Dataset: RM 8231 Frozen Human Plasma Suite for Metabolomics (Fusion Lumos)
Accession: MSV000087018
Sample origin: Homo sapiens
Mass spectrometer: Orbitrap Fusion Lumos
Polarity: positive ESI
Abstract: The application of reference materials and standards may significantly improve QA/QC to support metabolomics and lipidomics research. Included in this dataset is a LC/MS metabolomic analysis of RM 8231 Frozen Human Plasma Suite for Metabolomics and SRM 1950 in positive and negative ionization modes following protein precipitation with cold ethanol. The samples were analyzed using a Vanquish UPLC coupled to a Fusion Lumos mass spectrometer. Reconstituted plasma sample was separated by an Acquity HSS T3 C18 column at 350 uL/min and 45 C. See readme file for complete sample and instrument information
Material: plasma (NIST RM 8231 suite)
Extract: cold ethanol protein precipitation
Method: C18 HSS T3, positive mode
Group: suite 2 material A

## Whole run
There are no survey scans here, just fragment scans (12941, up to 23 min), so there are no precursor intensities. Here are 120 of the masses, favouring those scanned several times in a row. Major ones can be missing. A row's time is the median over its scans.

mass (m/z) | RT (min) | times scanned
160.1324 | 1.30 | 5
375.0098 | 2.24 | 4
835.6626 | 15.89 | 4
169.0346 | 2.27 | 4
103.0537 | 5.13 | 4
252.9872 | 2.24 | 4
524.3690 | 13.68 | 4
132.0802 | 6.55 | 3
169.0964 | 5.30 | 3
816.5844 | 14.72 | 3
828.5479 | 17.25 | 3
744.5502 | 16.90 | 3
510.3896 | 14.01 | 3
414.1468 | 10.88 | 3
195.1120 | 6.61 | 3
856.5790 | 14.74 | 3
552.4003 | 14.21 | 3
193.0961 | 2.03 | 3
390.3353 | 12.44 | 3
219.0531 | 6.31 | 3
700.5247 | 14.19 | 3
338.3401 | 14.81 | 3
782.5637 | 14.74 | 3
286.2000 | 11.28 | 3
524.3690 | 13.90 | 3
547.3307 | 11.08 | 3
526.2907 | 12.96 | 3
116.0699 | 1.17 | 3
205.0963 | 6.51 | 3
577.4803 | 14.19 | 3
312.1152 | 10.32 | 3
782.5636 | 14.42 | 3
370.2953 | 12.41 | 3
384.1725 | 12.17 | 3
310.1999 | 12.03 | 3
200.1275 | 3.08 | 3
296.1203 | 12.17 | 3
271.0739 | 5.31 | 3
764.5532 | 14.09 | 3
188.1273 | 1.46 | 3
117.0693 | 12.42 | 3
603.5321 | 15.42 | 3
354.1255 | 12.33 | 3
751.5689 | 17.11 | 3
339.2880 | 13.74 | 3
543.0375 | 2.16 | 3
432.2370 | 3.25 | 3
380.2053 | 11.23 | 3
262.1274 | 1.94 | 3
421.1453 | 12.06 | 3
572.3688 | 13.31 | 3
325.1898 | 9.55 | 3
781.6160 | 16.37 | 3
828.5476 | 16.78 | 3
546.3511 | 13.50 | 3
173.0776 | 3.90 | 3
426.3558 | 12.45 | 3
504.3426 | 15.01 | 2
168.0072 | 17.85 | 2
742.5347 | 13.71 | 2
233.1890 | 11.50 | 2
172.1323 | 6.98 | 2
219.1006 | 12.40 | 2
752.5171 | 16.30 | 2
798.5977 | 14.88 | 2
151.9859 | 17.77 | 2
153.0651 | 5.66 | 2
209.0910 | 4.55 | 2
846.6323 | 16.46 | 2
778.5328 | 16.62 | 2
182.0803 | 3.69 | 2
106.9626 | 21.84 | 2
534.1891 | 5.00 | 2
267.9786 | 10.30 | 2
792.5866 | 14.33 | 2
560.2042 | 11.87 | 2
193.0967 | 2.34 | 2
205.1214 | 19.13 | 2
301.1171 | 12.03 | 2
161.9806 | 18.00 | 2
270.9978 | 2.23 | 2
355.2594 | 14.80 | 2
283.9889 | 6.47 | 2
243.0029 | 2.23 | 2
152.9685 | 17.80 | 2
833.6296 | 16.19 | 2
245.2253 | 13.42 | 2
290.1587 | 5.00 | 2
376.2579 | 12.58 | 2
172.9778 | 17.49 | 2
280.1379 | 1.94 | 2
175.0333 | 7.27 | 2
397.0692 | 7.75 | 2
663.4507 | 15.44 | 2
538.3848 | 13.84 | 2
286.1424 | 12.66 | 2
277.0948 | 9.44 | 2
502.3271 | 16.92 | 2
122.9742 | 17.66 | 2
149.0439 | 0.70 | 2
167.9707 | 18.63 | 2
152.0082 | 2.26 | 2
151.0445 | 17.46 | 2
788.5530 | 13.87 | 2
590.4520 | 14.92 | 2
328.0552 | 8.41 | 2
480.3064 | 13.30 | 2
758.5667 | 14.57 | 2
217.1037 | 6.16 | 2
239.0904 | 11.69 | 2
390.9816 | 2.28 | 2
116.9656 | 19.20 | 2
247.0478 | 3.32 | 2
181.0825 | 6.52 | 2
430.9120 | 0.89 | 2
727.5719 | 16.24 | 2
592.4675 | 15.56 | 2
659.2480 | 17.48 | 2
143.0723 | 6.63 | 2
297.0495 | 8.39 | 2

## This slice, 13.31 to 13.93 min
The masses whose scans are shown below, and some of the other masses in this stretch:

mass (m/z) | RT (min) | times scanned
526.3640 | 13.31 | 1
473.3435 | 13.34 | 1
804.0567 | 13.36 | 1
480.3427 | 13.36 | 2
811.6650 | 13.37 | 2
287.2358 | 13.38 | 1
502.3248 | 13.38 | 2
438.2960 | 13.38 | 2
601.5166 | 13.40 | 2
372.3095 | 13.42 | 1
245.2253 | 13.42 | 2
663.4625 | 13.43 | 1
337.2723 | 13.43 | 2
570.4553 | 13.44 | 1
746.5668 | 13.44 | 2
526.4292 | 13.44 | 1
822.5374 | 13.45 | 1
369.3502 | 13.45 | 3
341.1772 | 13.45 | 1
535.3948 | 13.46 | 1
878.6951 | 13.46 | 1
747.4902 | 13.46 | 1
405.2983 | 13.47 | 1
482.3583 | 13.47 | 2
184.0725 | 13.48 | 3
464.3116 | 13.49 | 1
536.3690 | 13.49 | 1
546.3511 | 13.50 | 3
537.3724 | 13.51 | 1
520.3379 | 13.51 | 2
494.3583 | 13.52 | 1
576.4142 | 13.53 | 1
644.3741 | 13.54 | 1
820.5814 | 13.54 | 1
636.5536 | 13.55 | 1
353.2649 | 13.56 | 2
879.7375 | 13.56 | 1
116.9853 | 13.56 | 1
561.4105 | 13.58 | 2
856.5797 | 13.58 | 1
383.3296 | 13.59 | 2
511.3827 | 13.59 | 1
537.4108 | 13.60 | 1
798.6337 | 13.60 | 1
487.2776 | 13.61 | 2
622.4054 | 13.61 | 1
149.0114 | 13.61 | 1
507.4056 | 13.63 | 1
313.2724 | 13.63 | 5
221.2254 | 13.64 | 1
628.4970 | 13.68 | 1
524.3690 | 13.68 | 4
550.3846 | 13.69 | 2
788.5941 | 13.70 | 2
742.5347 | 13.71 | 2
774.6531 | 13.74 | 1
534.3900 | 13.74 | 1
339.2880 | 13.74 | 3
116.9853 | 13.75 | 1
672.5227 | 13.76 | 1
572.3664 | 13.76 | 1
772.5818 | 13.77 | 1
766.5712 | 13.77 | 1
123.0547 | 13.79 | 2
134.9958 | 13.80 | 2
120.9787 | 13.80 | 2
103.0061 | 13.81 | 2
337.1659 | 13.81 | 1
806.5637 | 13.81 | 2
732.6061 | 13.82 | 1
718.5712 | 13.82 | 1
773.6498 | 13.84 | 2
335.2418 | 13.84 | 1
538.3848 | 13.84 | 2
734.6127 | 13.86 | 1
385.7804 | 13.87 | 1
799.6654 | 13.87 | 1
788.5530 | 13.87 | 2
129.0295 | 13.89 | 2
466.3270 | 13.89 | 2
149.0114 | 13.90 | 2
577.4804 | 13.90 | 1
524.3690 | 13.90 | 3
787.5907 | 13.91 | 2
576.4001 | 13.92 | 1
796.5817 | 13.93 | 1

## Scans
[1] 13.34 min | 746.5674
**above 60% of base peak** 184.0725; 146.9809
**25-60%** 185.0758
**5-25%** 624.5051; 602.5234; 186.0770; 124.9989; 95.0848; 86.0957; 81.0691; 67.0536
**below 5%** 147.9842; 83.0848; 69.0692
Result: C41H81NO8P+; most likely C41H80NO8P as [M+H]+. No structure assigned. Confidence 0.97.
Assigned peaks:
- 67.0536 C5H7+
- 81.0691 C6H9+
- 86.0957 C5H12N+
- 95.0848 C7H11+
- 124.9989 C2H6O4P+
- 184.0725 C5H15NO4P+
- 602.5234 C35H73NO4P+
- 624.5051 C37H71NO4P+

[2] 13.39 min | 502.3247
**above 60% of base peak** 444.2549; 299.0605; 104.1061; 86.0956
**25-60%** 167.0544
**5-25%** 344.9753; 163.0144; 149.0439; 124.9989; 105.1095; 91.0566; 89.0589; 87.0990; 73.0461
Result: C24H50NNaO6P+; most likely C24H50NO6P as [M+Na]+. No structure assigned.

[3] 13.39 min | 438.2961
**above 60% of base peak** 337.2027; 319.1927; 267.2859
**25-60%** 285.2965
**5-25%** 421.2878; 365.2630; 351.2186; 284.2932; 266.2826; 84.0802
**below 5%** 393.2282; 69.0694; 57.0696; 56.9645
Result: Composition C21H45NO6P+; not identified further. A better scan would help confirm this.

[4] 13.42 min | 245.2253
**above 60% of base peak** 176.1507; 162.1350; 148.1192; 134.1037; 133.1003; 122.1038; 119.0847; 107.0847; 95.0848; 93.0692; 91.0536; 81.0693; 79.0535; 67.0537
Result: Fragments with one fitting formula: 133.1003 C10H13+, 119.0847 C9H11+, 107.0847 C8H11+, 95.0848 C7H11+, 93.0692 C7H9+, 91.0536 C7H7+, 81.0693 C6H9+, 79.0535 C6H7+, 67.0537 C5H7+.

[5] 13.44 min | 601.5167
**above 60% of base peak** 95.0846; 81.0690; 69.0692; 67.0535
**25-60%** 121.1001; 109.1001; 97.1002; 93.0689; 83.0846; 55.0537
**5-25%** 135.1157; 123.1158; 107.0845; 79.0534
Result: C39H69O4+; most likely C39H70O5 as [M+H-H2O]+. No structure assigned. Confidence 0.90.
Assigned peaks:
- 55.0537 C4H7+
- 67.0535 C5H7+
- 69.0692 C5H9+
- 79.0534 C6H7+
- 81.0690 C6H9+
- 83.0846 C6H11+
- 93.0689 C7H9+
- 95.0846 C7H11+
- 97.1002 C7H13+
- 107.0845 C8H11+
- 109.1001 C8H13+
- 121.1001 C9H13+
- 123.1158 C9H15+
- 135.1157 C10H15+

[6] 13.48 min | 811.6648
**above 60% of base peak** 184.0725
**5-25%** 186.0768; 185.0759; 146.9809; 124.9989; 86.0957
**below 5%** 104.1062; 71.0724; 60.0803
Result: Probably SM 42:3;O2, C47H91N2O6P, as [M+H]+. Confidence 0.77.
Assigned peaks:
- 60.0803 C3H10N+
- 86.0957 C5H12N+
- 124.9989 C2H6O4P+
- 184.0725 C5H15NO4P+

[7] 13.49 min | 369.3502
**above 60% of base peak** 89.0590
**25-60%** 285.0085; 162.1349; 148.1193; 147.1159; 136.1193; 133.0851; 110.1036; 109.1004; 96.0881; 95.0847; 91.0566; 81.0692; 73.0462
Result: Composition C27H45+; not identified further. A better scan would help confirm this. Much of the strong signal is not assigned to this ion.

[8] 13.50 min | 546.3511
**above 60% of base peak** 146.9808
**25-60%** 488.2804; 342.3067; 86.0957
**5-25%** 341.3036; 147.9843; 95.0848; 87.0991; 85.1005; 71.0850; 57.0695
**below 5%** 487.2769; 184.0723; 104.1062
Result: C26H54NNaO7P+; most likely C26H54NO7P as [M+Na]+. No structure assigned. Confidence 0.96.
Assigned peaks:
- 57.0695 C4H9+
- 71.0850 C5H11+
- 85.1005 C6H13+
- 86.0957 C5H12N+
- 95.0848 C7H11+
- 104.1062 C5H14NO+
- 146.9808 C2H5NaO4P+
- 341.3036 C21H41O3+

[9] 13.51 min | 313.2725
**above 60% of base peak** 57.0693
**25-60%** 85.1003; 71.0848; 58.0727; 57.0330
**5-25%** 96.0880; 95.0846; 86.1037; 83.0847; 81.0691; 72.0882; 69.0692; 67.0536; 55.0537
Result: Tentatively the lipid MG 16:0 (C19H38O4, [M+H-H2O]+). Confidence 0.50.
Assigned peaks:
- 55.0537 C4H7+
- 57.0330 C3H5O+
- 57.0693 C4H9+
- 67.0536 C5H7+
- 69.0692 C5H9+
- 71.0848 C5H11+
- 81.0691 C6H9+
- 83.0847 C6H11+
- 85.1003 C6H13+
- 95.0846 C7H11+

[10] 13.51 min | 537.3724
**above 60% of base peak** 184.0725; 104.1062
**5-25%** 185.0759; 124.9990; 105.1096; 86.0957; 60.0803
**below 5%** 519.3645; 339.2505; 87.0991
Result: Tentatively the lipid LPC 19:1 (C27H54NO7P, [M+H]+). What was isolated is the M+1 isotope of that ion. Confidence 0.50.

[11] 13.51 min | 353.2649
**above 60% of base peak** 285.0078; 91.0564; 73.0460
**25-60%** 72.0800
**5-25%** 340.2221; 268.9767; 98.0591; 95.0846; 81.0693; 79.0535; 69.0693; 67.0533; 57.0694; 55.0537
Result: Reads as siloxane background ion. A better scan would help confirm this. Confidence 0.93.

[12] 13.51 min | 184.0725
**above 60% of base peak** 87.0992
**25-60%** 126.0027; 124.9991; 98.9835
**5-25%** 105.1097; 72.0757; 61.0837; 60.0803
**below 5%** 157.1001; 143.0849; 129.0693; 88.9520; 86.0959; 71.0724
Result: Composition C5H15NO4P+; not identified further. Possibly formed in the source. Much of the strong signal is not assigned to this ion.

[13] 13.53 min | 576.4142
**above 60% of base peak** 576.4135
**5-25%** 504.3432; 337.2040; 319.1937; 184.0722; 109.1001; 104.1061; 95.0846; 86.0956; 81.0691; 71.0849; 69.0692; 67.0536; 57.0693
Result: Fragments with one fitting formula: 109.1001 C8H13+, 104.1061 C5H14NO+, 95.0846 C7H11+, 86.0956 C5H12N+, 81.0691 C6H9+, 71.0849 C5H11+, 69.0692 C5H9+, 67.0536 C5H7+, 57.0693 C4H9+.

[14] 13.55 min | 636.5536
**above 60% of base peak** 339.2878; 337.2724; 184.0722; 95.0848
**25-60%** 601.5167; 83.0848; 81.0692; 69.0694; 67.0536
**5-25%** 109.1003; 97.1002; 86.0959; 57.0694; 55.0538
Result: Precursor ion composition C39H74NO5+; no structure assigned.
Assigned peaks:
- 55.0538 C4H7+
- 57.0694 C4H9+
- 67.0536 C5H7+
- 69.0694 C5H9+
- 81.0692 C6H9+
- 83.0848 C6H11+
- 95.0848 C7H11+
- 97.1002 C7H13+
- 109.1003 C8H13+
- 339.2878 C21H39O3+

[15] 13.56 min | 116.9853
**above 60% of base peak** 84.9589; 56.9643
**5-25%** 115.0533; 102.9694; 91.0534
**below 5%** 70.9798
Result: Reads as inorganic or metal-containing ion. Confidence 0.80.

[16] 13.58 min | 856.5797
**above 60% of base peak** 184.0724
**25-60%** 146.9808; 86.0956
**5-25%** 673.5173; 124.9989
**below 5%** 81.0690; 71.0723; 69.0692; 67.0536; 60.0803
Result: Composition C48H84NNaO8P+; not identified further. Confidence 0.93. Class: Glycerophospholipids. This ion alone may not settle the call.
Assigned peaks:
- 86.0956 C5H12N+
- 146.9808 C2H5NaO4P+

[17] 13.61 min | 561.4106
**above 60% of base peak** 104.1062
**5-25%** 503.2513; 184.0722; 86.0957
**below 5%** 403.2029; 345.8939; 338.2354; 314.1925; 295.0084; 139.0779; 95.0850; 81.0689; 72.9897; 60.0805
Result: Fragments with one fitting formula: 104.1062 C5H14NO+, 86.0957 C5H12N+.

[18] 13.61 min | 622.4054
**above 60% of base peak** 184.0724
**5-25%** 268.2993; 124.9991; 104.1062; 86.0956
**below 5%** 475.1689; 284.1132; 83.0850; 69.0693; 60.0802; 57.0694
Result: C31H61NO9P+; most likely C31H61NO9P as [M]+. No structure assigned. Confidence 0.93. Class: Glycerophospholipids.
Assigned peaks:
- 86.0956 C5H12N+
- 104.1062 C5H14NO+
- 124.9991 C2H6O4P+
- 184.0724 C5H15NO4P+

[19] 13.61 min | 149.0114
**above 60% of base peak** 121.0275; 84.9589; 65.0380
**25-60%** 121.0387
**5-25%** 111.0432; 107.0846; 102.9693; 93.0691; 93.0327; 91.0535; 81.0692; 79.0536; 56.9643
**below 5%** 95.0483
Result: Probably not a sample metabolite as such: calcium adduct ion, CaC3H9O4+. A better scan would help confirm this. Confidence 0.94.

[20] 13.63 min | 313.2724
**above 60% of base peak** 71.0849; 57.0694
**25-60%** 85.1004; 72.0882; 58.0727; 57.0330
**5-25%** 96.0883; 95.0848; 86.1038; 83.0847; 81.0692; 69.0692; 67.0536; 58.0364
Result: Probably MG 16:0, C19H38O4, as [M+H-H2O]+. Confidence 0.89.
Assigned peaks:
- 57.0330 C3H5O+
- 57.0694 C4H9+
- 67.0536 C5H7+
- 69.0692 C5H9+
- 71.0849 C5H11+
- 81.0692 C6H9+
- 83.0847 C6H11+
- 85.1004 C6H13+
- 95.0848 C7H11+

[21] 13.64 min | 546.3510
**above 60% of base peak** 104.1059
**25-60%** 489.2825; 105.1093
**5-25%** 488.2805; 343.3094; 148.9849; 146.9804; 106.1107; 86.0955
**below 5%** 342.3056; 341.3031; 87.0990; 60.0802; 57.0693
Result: Probably LPC 18:0, C26H54NO7P, as [M+Na]+. Confidence 0.89.
Assigned peaks:
- 86.0955 C5H12N+
- 104.1059 C5H14NO+
- 146.9804 C2H5NaO4P+

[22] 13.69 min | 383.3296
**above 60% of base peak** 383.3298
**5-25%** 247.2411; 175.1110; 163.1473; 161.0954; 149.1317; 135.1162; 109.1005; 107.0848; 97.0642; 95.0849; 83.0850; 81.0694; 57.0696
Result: C27H43O+; most likely C27H42O as [M+H]+. No structure assigned. Confidence 0.82.
Assigned peaks:
- 57.0696 C4H9+
- 81.0694 C6H9+
- 83.0850 C6H11+
- 95.0849 C7H11+
- 97.0642 C6H9O+
- 107.0848 C8H11+
- 109.1005 C8H13+
- 135.1162 C10H15+
- 149.1317 C11H17+
- 161.0954 C11H13O+
- 163.1473 C12H19+
- 175.1110 C12H15O+
- 247.2411 C18H31+
- 383.3298 C27H43O+ (precursor)
Possible structures for C27H42O [M+H]+ (probability):
- 3,5-cholestadien-7-one, CC(C)CCCC(C)C1CCC2C3C(=O)C=C4C=CCCC4(C)C3CCC12C 0.20
- CC(C)CCCC(C)C1CCC2C3=CC=C4CC(=O)CCC4(C)C3CCC21C 0.18
- not listed 0.62

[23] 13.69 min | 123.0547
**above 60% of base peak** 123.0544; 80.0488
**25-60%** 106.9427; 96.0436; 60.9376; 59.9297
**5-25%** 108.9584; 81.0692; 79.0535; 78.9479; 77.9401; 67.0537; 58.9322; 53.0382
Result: [M+H]+ of C6H6N2O: Nicotinamide, NC(=O)c1cccnc1.

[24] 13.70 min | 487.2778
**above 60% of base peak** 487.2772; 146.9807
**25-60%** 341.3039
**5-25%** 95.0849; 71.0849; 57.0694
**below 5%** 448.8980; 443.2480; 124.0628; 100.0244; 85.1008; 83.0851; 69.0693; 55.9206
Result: C23H45NaO7P+; most likely C23H45O7P as [M+Na]+. No structure assigned. Confidence 0.86. Class: Glycerophospholipids.
Assigned peaks:
- 57.0694 C4H9+
- 69.0693 C5H9+
- 71.0849 C5H11+
- 83.0851 C6H11+
- 85.1008 C6H13+
- 95.0849 C7H11+
- 146.9807 C2H5NaO4P+
- 487.2772 C23H45NaO7P+ (precursor)
Possible structures for C23H45O7P [M+Na]+ (probability):
- CCCCCCCCCCCCCCCCCC(=O)OCC(O)COP1(=O)OCCO1 (in silico) 0.19
- not listed 0.81

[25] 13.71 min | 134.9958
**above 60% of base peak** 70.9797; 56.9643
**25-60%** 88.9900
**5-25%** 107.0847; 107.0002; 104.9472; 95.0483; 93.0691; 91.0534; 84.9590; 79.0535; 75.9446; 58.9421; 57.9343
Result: Probably not a sample metabolite as such: calcium adduct ion, CaC2H7O4+. Confidence 0.93.

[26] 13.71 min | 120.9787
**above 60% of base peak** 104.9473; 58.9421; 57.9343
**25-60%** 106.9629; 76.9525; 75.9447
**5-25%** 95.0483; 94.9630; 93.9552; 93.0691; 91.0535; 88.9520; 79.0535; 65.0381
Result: Reads as inorganic or metal-containing ion. Confidence 0.80.

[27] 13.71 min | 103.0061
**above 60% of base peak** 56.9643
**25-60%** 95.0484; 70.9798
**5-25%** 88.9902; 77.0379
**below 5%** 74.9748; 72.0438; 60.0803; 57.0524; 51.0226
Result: Probably not a sample metabolite as such: calcium adduct ion, CaC2H7O2+. Confidence 0.65.

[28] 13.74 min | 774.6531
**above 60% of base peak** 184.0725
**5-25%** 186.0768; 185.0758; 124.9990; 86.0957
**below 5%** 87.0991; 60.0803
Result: Probably SM 39:1;O2, C44H89N2O6P, as [M+H]+. What was isolated is the M+1 isotope of that ion. Confidence 0.88.

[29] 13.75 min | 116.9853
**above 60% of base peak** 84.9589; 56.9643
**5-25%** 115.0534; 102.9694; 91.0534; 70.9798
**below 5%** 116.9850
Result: Reads as inorganic or metal-containing ion. Confidence 0.80.

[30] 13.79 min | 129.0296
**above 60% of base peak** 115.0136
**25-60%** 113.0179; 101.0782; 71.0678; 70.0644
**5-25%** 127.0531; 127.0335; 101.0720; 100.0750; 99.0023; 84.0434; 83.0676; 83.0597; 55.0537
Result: Probably not a sample metabolite as such: magnesium adduct ion, MgC6H5N2+. Confidence 0.91.

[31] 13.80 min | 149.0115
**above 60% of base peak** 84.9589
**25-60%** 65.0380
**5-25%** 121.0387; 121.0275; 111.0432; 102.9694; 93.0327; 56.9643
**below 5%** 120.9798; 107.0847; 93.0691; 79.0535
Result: Probably not a sample metabolite as such: calcium adduct ion, CaC3H9O4+. A better scan would help confirm this. Confidence 0.94.

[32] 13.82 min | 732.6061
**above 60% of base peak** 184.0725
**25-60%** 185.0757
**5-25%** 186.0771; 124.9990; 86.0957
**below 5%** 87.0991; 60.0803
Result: Tentative composition C41H84N2O6P+. What was isolated is the M+1 isotope of that ion. Confidence 0.86.

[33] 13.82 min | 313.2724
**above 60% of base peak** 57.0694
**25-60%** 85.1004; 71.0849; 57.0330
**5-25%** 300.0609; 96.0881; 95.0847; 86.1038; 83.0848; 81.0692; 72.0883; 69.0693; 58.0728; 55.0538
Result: Tentatively the lipid MG 16:0 (C19H38O4, [M+H-H2O]+). Confidence 0.50.
Assigned peaks:
- 55.0538 C4H7+
- 57.0330 C3H5O+
- 57.0694 C4H9+
- 69.0693 C5H9+
- 71.0849 C5H11+
- 81.0692 C6H9+
- 83.0848 C6H11+
- 85.1004 C6H13+
- 95.0847 C7H11+

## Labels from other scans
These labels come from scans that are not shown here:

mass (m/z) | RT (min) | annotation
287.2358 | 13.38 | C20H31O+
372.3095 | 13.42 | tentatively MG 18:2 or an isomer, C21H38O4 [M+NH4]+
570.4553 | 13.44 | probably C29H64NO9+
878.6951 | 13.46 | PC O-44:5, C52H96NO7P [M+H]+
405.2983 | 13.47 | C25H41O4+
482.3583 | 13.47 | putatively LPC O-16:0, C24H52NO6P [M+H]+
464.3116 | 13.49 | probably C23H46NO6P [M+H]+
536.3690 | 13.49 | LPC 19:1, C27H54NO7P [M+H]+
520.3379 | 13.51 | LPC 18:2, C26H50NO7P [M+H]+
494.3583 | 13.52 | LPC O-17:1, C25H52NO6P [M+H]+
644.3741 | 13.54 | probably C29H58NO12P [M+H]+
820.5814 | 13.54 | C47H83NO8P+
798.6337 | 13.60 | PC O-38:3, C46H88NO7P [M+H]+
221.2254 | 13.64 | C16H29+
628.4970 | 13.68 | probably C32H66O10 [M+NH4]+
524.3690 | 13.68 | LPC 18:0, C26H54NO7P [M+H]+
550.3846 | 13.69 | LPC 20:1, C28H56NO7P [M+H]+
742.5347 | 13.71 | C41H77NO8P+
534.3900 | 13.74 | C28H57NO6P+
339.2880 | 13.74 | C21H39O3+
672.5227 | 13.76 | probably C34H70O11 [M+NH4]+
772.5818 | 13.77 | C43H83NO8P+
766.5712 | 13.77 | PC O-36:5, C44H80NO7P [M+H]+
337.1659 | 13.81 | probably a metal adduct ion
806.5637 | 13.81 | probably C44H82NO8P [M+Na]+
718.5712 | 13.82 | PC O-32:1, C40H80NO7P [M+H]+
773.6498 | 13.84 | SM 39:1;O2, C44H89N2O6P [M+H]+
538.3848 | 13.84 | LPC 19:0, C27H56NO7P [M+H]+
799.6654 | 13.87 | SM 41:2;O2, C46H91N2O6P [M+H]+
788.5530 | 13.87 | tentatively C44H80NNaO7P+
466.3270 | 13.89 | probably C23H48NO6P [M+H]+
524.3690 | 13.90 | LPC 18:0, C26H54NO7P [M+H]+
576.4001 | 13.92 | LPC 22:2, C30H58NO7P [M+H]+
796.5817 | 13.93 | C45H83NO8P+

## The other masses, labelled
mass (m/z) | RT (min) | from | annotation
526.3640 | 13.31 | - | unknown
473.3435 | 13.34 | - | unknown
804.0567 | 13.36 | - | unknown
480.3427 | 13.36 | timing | probably [M+H]+ of the molecule that gives 502.3248 (C24H50NO6P)
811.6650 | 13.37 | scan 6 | likely SM 42:3;O2, C47H91N2O6P [M+H]+
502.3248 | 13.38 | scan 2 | probably C24H50NO6P [M+Na]+
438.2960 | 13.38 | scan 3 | probably C21H45NO6P+
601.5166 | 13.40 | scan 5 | probably C39H70O5 [M+H-H2O]+
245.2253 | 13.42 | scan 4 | unknown
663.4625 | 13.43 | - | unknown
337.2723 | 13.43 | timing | probably [M+H-H2O]+ of the molecule that gives 372.3095 (tentatively MG 18:2 or an isomer)
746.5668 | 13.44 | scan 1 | probably C41H80NO8P [M+H]+
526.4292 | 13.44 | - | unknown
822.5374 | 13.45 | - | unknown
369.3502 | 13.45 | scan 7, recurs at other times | probably C27H45+ (the spectrum may be mixed) (perhaps background, or a peak's tail)
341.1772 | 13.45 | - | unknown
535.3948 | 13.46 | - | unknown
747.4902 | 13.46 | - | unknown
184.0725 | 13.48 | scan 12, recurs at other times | probably C5H15NO4P+ (the spectrum may be mixed) (perhaps background, or a peak's tail)
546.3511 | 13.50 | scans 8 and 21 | likely LPC 18:0, C26H54NO7P [M+Na]+
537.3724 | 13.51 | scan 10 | perhaps an isotope peak of C27H55NO7P+
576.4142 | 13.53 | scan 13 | unknown
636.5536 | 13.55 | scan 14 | C39H74NO5+
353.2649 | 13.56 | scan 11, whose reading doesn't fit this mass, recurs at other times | unknown (perhaps background, or a peak's tail)
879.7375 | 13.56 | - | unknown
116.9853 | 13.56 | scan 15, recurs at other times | probably an inorganic or metal-containing ion (perhaps background, or a peak's tail)
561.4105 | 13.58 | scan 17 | unknown
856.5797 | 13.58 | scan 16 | probably C48H84NNaO8P+
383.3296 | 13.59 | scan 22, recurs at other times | probably C27H42O [M+H]+ (perhaps background, or a peak's tail)
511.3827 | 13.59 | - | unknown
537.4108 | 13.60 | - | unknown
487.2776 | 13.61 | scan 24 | probably C23H45O7P [M+Na]+
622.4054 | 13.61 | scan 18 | probably C31H61NO9P [M]+
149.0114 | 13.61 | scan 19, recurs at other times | probably a calcium adduct ion (perhaps background, or a peak's tail)
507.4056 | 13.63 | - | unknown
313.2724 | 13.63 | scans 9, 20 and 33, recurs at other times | likely MG 16:0, C19H38O4 [M+H-H2O]+ (perhaps background, or a peak's tail)
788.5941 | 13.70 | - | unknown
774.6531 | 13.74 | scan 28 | perhaps an isotope peak of C44H90N2O6P+
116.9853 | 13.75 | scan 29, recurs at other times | probably an inorganic or metal-containing ion (perhaps background, or a peak's tail)
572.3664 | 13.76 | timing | probably [M+Na]+ of the molecule that gives 550.3846 (LPC 20:1)
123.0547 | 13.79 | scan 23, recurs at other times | likely Nicotinamide, C6H6N2O [M+H]+ (perhaps background, or a peak's tail)
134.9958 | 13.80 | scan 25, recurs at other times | probably a calcium adduct ion (perhaps background, or a peak's tail)
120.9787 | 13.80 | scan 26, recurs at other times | probably an inorganic or metal-containing ion (perhaps background, or a peak's tail)
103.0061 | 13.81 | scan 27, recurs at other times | probably a calcium adduct ion (perhaps background, or a peak's tail)
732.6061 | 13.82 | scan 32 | perhaps an isotope peak of C41H84N2O6P+
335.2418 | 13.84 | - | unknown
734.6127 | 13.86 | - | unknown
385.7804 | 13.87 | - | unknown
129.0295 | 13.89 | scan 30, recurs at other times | probably a magnesium adduct ion (perhaps background, or a peak's tail)
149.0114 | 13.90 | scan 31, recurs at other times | probably a calcium adduct ion (perhaps background, or a peak's tail)
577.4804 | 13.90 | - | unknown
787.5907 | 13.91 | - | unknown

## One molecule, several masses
- At 13.38 min, 2 masses probably come from one molecule, C24H50NO6P: 502.3248 [M+Na]+ and 480.3427 [M+H]+.
- At 13.42 min, 2 masses probably come from one molecule, tentatively MG 18:2 or an isomer (C21H38O4): 372.3095 [M+NH4]+ and 337.2723 [M+H-H2O]+.
- At 13.69 min, 2 masses probably come from one molecule, LPC 20:1 (C28H56NO7P): 550.3846 [M+H]+ and 572.3664 [M+Na]+.